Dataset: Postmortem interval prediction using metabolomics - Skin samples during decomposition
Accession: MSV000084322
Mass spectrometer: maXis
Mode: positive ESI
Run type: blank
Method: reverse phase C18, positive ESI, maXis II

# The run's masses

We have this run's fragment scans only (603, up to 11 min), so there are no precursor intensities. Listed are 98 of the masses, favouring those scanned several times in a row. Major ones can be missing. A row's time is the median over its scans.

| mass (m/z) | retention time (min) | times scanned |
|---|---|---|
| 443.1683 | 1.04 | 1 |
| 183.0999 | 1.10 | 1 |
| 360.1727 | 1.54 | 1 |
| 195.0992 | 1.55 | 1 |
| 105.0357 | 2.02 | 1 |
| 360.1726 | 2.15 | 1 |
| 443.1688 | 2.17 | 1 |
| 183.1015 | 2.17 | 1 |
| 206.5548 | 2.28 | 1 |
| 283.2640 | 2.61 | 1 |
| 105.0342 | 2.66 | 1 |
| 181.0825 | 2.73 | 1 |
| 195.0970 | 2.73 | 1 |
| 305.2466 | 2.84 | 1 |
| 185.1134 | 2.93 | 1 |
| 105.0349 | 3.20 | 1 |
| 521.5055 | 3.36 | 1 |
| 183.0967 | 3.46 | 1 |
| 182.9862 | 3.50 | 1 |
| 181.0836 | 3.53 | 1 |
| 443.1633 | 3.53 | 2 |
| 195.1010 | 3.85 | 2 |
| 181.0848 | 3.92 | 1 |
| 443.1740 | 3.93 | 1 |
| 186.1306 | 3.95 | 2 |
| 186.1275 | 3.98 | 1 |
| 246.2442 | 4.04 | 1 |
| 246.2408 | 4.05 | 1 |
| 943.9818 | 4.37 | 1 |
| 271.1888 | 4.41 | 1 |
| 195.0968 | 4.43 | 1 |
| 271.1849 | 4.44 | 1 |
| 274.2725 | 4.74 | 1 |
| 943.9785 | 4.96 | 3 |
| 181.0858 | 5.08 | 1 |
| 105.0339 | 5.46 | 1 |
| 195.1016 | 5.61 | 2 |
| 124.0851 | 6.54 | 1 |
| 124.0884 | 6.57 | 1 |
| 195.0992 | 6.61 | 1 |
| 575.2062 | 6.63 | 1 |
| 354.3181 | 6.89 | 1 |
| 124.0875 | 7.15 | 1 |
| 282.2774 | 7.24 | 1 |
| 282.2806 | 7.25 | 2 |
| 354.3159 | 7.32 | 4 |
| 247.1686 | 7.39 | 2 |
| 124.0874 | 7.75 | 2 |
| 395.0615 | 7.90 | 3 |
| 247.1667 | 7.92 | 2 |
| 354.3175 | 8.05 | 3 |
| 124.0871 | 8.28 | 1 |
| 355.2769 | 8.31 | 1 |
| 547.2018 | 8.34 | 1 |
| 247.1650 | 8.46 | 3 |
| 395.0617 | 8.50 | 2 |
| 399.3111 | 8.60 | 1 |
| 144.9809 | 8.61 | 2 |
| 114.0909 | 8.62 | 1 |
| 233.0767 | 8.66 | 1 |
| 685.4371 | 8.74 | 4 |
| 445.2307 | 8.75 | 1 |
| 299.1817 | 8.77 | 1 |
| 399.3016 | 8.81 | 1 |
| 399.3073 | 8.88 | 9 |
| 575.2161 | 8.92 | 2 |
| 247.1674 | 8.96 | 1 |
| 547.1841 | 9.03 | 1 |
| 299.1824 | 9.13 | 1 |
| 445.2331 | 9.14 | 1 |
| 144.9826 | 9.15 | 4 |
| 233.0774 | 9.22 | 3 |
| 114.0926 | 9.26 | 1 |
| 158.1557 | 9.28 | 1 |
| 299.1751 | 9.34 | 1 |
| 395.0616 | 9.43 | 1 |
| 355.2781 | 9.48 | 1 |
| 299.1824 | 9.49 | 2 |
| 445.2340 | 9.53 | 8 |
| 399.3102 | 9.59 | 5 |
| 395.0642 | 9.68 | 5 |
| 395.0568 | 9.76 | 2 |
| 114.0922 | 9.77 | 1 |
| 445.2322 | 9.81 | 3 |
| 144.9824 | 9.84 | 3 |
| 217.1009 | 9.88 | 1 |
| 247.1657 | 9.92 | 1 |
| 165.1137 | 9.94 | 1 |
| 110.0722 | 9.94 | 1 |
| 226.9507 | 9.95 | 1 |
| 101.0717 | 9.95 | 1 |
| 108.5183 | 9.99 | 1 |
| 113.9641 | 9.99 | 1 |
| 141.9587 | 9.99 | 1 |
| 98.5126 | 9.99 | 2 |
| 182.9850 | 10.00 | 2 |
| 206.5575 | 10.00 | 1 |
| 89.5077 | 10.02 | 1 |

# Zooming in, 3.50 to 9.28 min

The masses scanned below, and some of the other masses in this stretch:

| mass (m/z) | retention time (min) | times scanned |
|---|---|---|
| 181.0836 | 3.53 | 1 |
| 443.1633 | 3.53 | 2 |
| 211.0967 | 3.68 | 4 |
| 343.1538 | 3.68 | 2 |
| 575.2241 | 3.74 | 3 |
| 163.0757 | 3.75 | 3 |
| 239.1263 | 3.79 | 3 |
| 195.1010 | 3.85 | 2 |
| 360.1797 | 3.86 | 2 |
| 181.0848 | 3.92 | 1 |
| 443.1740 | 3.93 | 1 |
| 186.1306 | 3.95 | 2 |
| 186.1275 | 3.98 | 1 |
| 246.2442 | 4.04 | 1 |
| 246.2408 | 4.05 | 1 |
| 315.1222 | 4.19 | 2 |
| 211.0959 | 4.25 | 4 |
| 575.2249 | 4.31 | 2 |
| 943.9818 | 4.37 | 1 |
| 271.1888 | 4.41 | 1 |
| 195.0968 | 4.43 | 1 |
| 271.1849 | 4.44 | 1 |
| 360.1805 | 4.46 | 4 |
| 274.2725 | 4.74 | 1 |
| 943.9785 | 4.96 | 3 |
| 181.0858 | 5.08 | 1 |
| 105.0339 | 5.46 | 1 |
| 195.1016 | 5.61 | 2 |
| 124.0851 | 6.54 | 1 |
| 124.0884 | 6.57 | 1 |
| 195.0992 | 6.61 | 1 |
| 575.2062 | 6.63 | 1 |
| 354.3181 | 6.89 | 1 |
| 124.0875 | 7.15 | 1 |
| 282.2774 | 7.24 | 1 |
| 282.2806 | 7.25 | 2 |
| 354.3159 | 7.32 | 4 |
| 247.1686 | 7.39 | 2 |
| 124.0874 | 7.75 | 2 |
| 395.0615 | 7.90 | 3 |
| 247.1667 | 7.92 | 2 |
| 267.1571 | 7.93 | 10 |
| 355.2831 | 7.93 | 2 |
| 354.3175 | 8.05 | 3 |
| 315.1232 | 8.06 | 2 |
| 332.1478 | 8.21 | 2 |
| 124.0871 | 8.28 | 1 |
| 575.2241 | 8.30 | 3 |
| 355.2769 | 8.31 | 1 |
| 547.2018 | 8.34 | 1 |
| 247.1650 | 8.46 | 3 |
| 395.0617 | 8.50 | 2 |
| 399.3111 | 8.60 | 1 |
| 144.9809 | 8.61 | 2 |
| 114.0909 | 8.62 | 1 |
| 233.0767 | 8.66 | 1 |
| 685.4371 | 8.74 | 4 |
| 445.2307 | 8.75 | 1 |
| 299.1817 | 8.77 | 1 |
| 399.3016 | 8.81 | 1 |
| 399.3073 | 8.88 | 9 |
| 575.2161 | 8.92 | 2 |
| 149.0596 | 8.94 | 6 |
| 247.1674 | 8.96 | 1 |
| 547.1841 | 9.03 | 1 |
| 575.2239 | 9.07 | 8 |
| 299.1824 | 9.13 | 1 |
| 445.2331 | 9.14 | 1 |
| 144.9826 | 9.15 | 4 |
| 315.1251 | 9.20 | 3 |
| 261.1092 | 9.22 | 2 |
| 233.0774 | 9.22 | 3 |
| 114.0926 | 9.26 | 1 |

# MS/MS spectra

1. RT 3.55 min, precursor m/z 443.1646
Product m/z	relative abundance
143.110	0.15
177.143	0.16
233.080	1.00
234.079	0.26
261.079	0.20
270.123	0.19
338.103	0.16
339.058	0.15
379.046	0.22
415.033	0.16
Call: Ion formula C22H28NaO8+; adduct and structure open. This scan alone may not settle the call.

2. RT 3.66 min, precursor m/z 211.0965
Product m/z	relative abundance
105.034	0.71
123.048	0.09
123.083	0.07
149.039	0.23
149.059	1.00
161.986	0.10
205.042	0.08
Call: Ion C11H15O4+, likely [M+H]+ of C11H14O4; structure open. Estimated probability 0.84.
Annotated peaks: 149.059 C9H9O2+ | 105.034 C7H5O+
Candidates for C11H14O4 [M+H]+, with the chance of each: 2-(2-Hydroxyethoxy)ethyl benzoate, O=C(OCCOCCO)c1ccccc1: 0.19 | 2-(methoxymethoxy)ethyl benzoate, COCOCCOC(=O)c1ccccc1: 0.05 | something else: 0.76

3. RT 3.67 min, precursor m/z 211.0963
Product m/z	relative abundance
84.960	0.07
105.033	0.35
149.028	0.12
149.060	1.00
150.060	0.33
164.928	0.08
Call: Likely 2-(2-Hydroxyethoxy)ethyl benzoate, O=C(OCCOCCO)c1ccccc1 (C11H14O4, [M+H]+). Estimated probability 0.74. Class: Benzene and substituted derivatives.
Annotated peaks: 149.060 C9H9O2+ | 105.033 C7H5O+ benzoyl
Candidates for C11H14O4 [M+H]+, with the chance of each: 2-(2-Hydroxyethoxy)ethyl benzoate, O=C(OCCOCCO)c1ccccc1: 0.74 | something else: 0.26

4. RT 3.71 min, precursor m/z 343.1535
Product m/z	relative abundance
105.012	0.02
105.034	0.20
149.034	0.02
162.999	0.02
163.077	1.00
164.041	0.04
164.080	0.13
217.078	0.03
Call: [M+H]+ of C20H22O5; best candidate, uncertain: Di(propylene glycol) dibenzoate, CC(COCC(C)OC(=O)c1ccccc1)OC(=O)c1ccccc1. This scan alone may not settle the call. Estimated probability 0.59.
Annotated peaks: 163.077 C10H11O2+ | 105.034 C7H5O+
Candidates for C20H22O5 [M+H]+, with the chance of each: Di(propylene glycol) dibenzoate, CC(COCC(C)OC(=O)c1ccccc1)OC(=O)c1ccccc1: 0.59 | 2-(2-benzoyloxypropoxy)propyl benzoate, CC(COC(=O)c1ccccc1)OCC(C)OC(=O)c1ccccc1: 0.03 | something else: 0.38

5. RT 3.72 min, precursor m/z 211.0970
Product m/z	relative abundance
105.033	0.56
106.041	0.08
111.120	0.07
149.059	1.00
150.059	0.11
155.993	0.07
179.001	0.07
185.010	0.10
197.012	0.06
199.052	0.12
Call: Likely 2-(2-Hydroxyethoxy)ethyl benzoate, O=C(OCCOCCO)c1ccccc1 (C11H14O4, [M+H]+). Estimated probability 0.77. Class: Benzene and substituted derivatives. This scan alone may not settle the call.
Annotated peaks: 149.059 C9H9O2+ | 105.033 C7H5O+ benzoyl
Candidates for C11H14O4 [M+H]+, with the chance of each: 2-(2-Hydroxyethoxy)ethyl benzoate, O=C(OCCOCCO)c1ccccc1: 0.77 | something else: 0.23

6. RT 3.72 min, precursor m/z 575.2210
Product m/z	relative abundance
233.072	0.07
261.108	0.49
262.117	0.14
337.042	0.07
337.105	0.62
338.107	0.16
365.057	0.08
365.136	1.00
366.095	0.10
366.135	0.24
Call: Ion C31H36NaO9+, likely [M+Na]+ of C31H36O9; structure open. Estimated probability 0.77.
Annotated peaks: 261.108 C13H18NaO4+

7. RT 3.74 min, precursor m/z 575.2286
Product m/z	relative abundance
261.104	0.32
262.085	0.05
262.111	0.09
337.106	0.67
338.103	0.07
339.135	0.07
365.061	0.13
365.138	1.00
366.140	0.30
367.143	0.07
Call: Ion C31H36NaO9+, likely [M+Na]+ of C31H36O9; structure open. This scan alone may not settle the call. Estimated probability 0.74.
Annotated peaks: 365.061 C18H14NaO7+

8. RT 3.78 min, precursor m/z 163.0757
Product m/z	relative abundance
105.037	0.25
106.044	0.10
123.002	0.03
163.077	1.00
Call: Tentative composition C10H11O2+. May be an in-source fragment.

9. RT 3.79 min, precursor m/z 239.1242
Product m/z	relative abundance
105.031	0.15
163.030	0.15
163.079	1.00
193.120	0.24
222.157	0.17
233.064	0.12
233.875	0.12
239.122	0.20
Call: Tentative composition C11H20NaO4+. This ion alone may not settle the call. Some main peaks are unassigned, so the spectrum may be mixed.

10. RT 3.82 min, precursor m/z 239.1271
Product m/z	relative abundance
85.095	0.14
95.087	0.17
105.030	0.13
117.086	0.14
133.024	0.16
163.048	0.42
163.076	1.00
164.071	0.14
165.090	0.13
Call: Ion C13H19O4+, likely [M+H]+ of C13H18O4; structure open. Estimated probability 0.93. Class: Benzene and substituted derivatives. This scan alone may not settle the call.
Annotated peaks: 165.090 C10H13O2+ | 163.076 C10H11O2+ | 95.087 C7H11+

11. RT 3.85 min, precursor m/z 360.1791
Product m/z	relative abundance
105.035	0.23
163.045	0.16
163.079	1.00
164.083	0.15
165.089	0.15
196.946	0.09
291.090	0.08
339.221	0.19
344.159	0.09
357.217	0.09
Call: Ion formula C20H26NO5+; adduct and structure open. This scan alone may not settle the call. Some main peaks are unassigned, so the spectrum may be mixed.

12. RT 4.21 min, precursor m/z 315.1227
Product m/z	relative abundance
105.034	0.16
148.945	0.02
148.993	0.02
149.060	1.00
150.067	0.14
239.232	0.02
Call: Likely Diethylene glycol dibenzoate, O=C(OCCOCCOC(=O)c1ccccc1)c1ccccc1 (C18H18O5, [M+H]+). Estimated probability 0.84.
Annotated peaks: 149.060 C9H9O2+ | 105.034 C7H5O+ benzoyl
Candidates for C18H18O5 [M+H]+, with the chance of each: Diethylene glycol dibenzoate, O=C(OCCOCCOC(=O)c1ccccc1)c1ccccc1: 0.84 | something else: 0.16

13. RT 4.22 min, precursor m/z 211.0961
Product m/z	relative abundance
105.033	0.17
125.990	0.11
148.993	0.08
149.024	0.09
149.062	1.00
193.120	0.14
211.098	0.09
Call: Ion formula C11H15O4+; adduct and structure open. This scan alone may not settle the call. Some main peaks are unassigned, so the spectrum may be mixed.

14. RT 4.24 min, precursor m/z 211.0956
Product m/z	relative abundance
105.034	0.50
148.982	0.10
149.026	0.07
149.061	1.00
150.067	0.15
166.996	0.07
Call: Likely 2-(2-Hydroxyethoxy)ethyl benzoate, O=C(OCCOCCO)c1ccccc1 (C11H14O4, [M+H]+). Estimated probability 0.75. Class: Benzene and substituted derivatives.
Annotated peaks: 149.061 C9H9O2+ | 105.034 C7H5O+ benzoyl
Candidates for C11H14O4 [M+H]+, with the chance of each: 2-(2-Hydroxyethoxy)ethyl benzoate, O=C(OCCOCCO)c1ccccc1: 0.75 | something else: 0.25

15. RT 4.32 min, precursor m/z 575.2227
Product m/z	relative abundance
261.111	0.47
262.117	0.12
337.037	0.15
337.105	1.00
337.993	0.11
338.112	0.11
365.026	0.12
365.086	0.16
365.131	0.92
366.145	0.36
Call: Ion C31H36NaO9+, likely [M+Na]+ of C31H36O9; structure open. Estimated probability 0.76.

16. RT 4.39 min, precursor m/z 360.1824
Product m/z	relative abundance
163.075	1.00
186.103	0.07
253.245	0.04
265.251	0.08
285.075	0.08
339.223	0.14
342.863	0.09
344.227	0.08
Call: Tentative composition C20H26NO5+. This scan alone may not settle the call. Estimated probability 0.86.
Annotated peaks: 163.075 C10H11O2+

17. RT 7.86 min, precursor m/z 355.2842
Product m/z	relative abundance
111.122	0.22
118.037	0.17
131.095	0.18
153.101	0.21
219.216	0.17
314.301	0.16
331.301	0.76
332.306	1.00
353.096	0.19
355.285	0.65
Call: Tentative composition C21H39O4+. This scan alone may not settle the call. Some main peaks are unassigned, so the spectrum may be mixed.

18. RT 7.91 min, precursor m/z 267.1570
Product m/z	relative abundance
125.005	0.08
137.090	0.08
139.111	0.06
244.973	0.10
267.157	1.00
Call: Tentative composition C15H23O4+. This scan alone may not settle the call.

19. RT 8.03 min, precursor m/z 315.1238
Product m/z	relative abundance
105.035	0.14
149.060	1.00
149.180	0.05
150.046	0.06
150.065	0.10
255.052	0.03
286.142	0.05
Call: Likely Diethylene glycol dibenzoate, O=C(OCCOCCOC(=O)c1ccccc1)c1ccccc1 (C18H18O5, [M+H]+). Estimated probability 0.88.
Annotated peaks: 149.060 C9H9O2+ | 105.035 C7H5O+ benzoyl
Candidates for C18H18O5 [M+H]+, with the chance of each: Diethylene glycol dibenzoate, O=C(OCCOCCOC(=O)c1ccccc1)c1ccccc1: 0.88 | something else: 0.12

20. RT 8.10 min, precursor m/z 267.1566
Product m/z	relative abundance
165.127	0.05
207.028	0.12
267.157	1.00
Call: Ion formula C15H23O4+; adduct and structure open. This scan alone may not settle the call.

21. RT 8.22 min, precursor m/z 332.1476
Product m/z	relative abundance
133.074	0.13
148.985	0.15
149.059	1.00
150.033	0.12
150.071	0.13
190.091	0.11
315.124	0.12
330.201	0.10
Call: Tentative composition C18H22NO5+. Estimated probability 0.68.
Annotated peaks: 315.124 C18H19O5+ | 149.059 C9H9O2+

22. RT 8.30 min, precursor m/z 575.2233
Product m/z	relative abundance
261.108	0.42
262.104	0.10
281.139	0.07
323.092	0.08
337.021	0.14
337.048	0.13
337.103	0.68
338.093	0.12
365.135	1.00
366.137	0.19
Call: Ion C31H36NaO9+, likely [M+Na]+ of C31H36O9; structure open. This scan alone may not settle the call. Estimated probability 0.74.
Annotated peaks: 337.103 C18H18NaO5+ | 261.108 C13H18NaO4+

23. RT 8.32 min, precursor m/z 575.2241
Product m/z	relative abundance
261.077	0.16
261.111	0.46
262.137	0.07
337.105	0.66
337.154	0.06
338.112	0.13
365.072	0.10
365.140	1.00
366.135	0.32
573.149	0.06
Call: Ion C31H36NaO9+, likely [M+Na]+ of C31H36O9; structure open. Estimated probability 0.77.
Annotated peaks: 337.154 C23H22NaO+ | 261.077 C14H13O5+

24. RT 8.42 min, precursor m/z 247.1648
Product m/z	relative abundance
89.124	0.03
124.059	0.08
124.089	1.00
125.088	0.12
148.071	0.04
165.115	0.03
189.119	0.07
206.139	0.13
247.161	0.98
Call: The ion at 124.089 would be the monomer if this is a proton-bound dimer. Ranked ion formulas (unconfirmed): C11H23N2O4+, score 0.54. Assuming C11H23N2O4+: assigned product ions: 206.139 C9H20NO4+, 124.059 C3H10NO4+. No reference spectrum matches.

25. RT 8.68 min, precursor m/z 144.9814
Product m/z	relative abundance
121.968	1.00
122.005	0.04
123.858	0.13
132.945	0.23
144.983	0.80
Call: Tentative composition C2H7ClO3P+. Some main peaks are unassigned, so the spectrum may be mixed.

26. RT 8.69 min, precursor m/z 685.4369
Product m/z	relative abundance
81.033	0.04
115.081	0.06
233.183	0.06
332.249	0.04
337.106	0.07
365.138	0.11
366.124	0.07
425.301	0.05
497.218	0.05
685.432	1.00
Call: Tentative composition C42H63NaO4P+. This ion alone may not settle the call.

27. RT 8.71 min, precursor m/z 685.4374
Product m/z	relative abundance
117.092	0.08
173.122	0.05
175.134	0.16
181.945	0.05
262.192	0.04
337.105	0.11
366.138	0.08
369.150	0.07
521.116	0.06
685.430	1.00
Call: Tentative composition C42H63NaO4P+. This ion alone may not settle the call.

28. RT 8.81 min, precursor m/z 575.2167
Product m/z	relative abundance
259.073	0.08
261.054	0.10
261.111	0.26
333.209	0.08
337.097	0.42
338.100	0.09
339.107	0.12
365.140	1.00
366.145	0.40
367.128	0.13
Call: Tentative composition C31H36NaO9+. This scan alone may not settle the call. Estimated probability 0.69.
Annotated peaks: 367.128 C23H20NaO3+ | 333.209 C20H29O4+

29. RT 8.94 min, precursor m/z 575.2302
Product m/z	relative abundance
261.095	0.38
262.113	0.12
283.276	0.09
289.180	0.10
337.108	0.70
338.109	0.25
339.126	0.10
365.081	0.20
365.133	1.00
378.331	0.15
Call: Tentative composition C31H36NaO9+. This scan alone may not settle the call. Estimated probability 0.69.
Annotated peaks: 365.133 C20H22NaO5+ | 365.081 C15H18NaO9+ | 339.126 C20H19O5+

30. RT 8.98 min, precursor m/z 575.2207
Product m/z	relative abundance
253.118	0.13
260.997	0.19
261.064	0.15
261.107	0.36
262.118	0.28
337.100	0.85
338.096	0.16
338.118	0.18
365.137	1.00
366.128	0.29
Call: Ion C31H36NaO9+, likely [M+Na]+ of C31H36O9; structure open. This scan alone may not settle the call. Estimated probability 0.73.
Annotated peaks: 261.107 C13H18NaO4+ | 253.118 C15H18NaO2+

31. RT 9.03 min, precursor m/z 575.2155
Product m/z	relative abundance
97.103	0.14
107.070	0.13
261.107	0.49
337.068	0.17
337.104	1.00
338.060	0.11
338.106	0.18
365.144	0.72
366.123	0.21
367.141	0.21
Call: Low-mass fragments fit 107.070 C4H11O3+. Ranked ion formulas (unconfirmed): C26H41O10P2+, score 0.15. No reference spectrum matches.

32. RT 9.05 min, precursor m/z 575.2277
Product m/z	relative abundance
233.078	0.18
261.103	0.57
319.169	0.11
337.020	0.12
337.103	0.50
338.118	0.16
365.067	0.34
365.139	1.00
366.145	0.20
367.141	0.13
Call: Ion C31H36NaO9+, likely [M+Na]+ of C31H36O9; structure open. This scan alone may not settle the call. Estimated probability 0.74.
Annotated peaks: 367.141 C18H23O8+ | 337.103 C18H18NaO5+ | 233.078 C11H14NaO4+

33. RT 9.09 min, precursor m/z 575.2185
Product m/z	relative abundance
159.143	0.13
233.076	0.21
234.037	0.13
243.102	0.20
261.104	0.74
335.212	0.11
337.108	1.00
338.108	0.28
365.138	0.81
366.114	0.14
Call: Ion C31H36NaO9+, likely [M+Na]+ of C31H36O9; structure open. Estimated probability 0.74.

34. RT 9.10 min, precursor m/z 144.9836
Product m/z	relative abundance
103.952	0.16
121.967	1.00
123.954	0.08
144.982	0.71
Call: Tentative composition C5H2N2NaS+. Some main peaks are unassigned, so the spectrum may be mixed.

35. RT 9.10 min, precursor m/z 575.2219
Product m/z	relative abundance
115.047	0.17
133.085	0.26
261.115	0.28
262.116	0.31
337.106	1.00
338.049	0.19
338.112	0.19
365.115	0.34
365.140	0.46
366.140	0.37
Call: Ion C31H36NaO9+, likely [M+Na]+ of C31H36O9; structure open. This scan alone may not settle the call. Estimated probability 0.74.
Annotated peaks: 365.115 C23H18NaO3+

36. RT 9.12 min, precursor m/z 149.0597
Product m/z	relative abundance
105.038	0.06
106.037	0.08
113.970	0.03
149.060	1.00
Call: Tentative composition C9H9O2+.

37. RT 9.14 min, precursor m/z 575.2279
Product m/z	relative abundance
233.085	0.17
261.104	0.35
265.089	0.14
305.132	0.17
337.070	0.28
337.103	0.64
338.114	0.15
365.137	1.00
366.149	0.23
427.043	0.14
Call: Ion C31H36NaO9+, likely [M+Na]+ of C31H36O9; structure open. This scan alone may not settle the call. Estimated probability 0.71.
Annotated peaks: 337.103 C18H18NaO5+

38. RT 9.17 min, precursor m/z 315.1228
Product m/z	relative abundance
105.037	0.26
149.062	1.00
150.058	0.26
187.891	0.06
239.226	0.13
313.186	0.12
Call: Tentative composition C18H19O5+. This scan alone may not settle the call. Some main peaks are unassigned, so the spectrum may be mixed.

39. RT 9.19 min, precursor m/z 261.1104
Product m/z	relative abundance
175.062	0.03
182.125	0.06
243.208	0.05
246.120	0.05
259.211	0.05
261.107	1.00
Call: Tentative composition C13H18NaO4+. This ion alone may not settle the call.

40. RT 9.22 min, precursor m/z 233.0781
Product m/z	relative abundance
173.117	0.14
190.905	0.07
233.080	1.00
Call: Tentative composition C11H14NaO4+. This ion alone may not settle the call.

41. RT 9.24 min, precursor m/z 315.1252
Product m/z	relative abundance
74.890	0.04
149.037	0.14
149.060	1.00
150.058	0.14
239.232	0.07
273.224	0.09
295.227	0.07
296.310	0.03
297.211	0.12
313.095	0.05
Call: Likely Diethylene glycol dibenzoate, O=C(OCCOCCOC(=O)c1ccccc1)c1ccccc1 (C18H18O5, [M+H]+). This scan alone may not settle the call. Estimated probability 0.83.
Annotated peaks: 149.060 C9H9O2+
Candidates for C18H18O5 [M+H]+, with the chance of each: Diethylene glycol dibenzoate, O=C(OCCOCCOC(=O)c1ccccc1)c1ccccc1: 0.83 | something else: 0.17

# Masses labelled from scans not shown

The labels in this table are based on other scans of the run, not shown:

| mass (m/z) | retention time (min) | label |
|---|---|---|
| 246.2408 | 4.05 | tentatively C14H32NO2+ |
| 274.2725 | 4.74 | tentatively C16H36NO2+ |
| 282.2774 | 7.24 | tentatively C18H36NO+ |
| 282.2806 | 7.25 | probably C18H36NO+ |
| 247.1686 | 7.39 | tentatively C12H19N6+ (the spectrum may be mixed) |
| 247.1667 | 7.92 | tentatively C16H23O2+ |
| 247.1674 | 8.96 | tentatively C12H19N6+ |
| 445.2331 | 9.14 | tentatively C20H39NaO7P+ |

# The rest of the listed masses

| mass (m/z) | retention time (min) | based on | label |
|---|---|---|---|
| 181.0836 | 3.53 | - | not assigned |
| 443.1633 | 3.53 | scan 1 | probably C22H28NaO8+ |
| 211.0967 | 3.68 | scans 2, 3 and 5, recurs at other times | likely 2-(2-Hydroxyethoxy)ethyl benzoate, C11H14O4 [M+H]+, usually a lab contaminant (perhaps background, or a peak's tail) |
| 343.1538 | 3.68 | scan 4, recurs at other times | tentatively Di(propylene glycol) dibenzoate, C20H22O5 [M+H]+, usually a lab contaminant (perhaps background, or a peak's tail) |
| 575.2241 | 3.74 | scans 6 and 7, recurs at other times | probably C31H36O9 [M+Na]+ (perhaps background, or a peak's tail) |
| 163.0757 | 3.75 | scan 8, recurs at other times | tentatively C10H11O2+ (perhaps background, or a peak's tail) |
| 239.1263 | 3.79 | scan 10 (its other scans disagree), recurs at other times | probably C13H18O4 [M+H]+ (perhaps background, or a peak's tail) |
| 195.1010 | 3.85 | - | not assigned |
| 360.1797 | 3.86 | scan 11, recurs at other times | probably C20H26NO5+ (the spectrum may be mixed) (perhaps background, or a peak's tail) |
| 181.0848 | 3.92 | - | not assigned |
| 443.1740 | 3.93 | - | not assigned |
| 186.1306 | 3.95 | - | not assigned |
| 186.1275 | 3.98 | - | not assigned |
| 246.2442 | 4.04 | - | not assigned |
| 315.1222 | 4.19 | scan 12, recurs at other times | likely Diethylene glycol dibenzoate, C18H18O5 [M+H]+, usually a lab contaminant (perhaps background, or a peak's tail) |
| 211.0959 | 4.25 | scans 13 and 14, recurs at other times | likely 2-(2-Hydroxyethoxy)ethyl benzoate, C11H14O4 [M+H]+, usually a lab contaminant (perhaps background, or a peak's tail) |
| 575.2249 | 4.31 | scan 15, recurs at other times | probably C31H36O9 [M+Na]+ (perhaps background, or a peak's tail) |
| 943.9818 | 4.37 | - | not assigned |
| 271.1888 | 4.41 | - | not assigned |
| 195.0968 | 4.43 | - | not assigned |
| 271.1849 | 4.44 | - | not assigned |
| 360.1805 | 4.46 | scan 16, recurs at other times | tentatively C20H26NO5+ (perhaps background, or a peak's tail) |
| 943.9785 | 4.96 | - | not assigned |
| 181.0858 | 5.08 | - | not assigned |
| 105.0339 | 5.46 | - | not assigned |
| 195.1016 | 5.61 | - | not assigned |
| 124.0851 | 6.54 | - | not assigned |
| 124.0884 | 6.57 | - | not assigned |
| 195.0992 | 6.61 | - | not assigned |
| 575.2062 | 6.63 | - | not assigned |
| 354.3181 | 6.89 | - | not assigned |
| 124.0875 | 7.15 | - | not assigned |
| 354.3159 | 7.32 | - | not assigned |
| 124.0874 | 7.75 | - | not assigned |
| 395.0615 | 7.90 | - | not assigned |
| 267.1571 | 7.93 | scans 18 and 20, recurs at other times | tentatively C15H23O4+ (perhaps background, or a peak's tail) |
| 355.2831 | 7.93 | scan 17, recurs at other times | tentatively C21H39O4+ (the spectrum may be mixed) (perhaps background, or a peak's tail) |
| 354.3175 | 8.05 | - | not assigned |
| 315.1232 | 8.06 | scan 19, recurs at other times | likely Diethylene glycol dibenzoate, C18H18O5 [M+H]+, usually a lab contaminant (perhaps background, or a peak's tail) |
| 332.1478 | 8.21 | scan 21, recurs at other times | tentatively C18H22NO5+ (perhaps background, or a peak's tail) |
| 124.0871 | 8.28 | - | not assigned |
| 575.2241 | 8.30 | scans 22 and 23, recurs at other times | probably C31H36O9 [M+Na]+ (perhaps background, or a peak's tail) |
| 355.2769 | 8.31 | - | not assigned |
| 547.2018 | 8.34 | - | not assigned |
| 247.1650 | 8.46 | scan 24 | not assigned |
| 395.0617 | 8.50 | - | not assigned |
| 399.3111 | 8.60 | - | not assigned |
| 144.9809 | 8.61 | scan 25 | tentatively C2H7ClO3P+ (the spectrum may be mixed) |
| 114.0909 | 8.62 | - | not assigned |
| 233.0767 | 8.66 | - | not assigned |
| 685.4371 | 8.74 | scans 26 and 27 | tentatively C42H63NaO4P+ |
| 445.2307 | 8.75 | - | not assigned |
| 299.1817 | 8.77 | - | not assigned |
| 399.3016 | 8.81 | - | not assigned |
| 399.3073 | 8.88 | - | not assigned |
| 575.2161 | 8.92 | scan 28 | tentatively C31H36NaO9+ |
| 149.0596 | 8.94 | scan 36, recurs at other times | tentatively C9H9O2+ (perhaps background, or a peak's tail) |
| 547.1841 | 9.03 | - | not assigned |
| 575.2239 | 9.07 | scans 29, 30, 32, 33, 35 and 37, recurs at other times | probably C31H36O9 [M+Na]+ (perhaps background, or a peak's tail) |
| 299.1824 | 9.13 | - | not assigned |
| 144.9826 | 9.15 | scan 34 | tentatively C5H2N2NaS+ (the spectrum may be mixed) |
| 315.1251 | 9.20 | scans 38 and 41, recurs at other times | likely Diethylene glycol dibenzoate, C18H18O5 [M+H]+, usually a lab contaminant (perhaps background, or a peak's tail) |
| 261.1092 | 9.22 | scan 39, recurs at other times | tentatively C13H18NaO4+ (perhaps background, or a peak's tail) |
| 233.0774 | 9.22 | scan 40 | tentatively C11H14NaO4+ |
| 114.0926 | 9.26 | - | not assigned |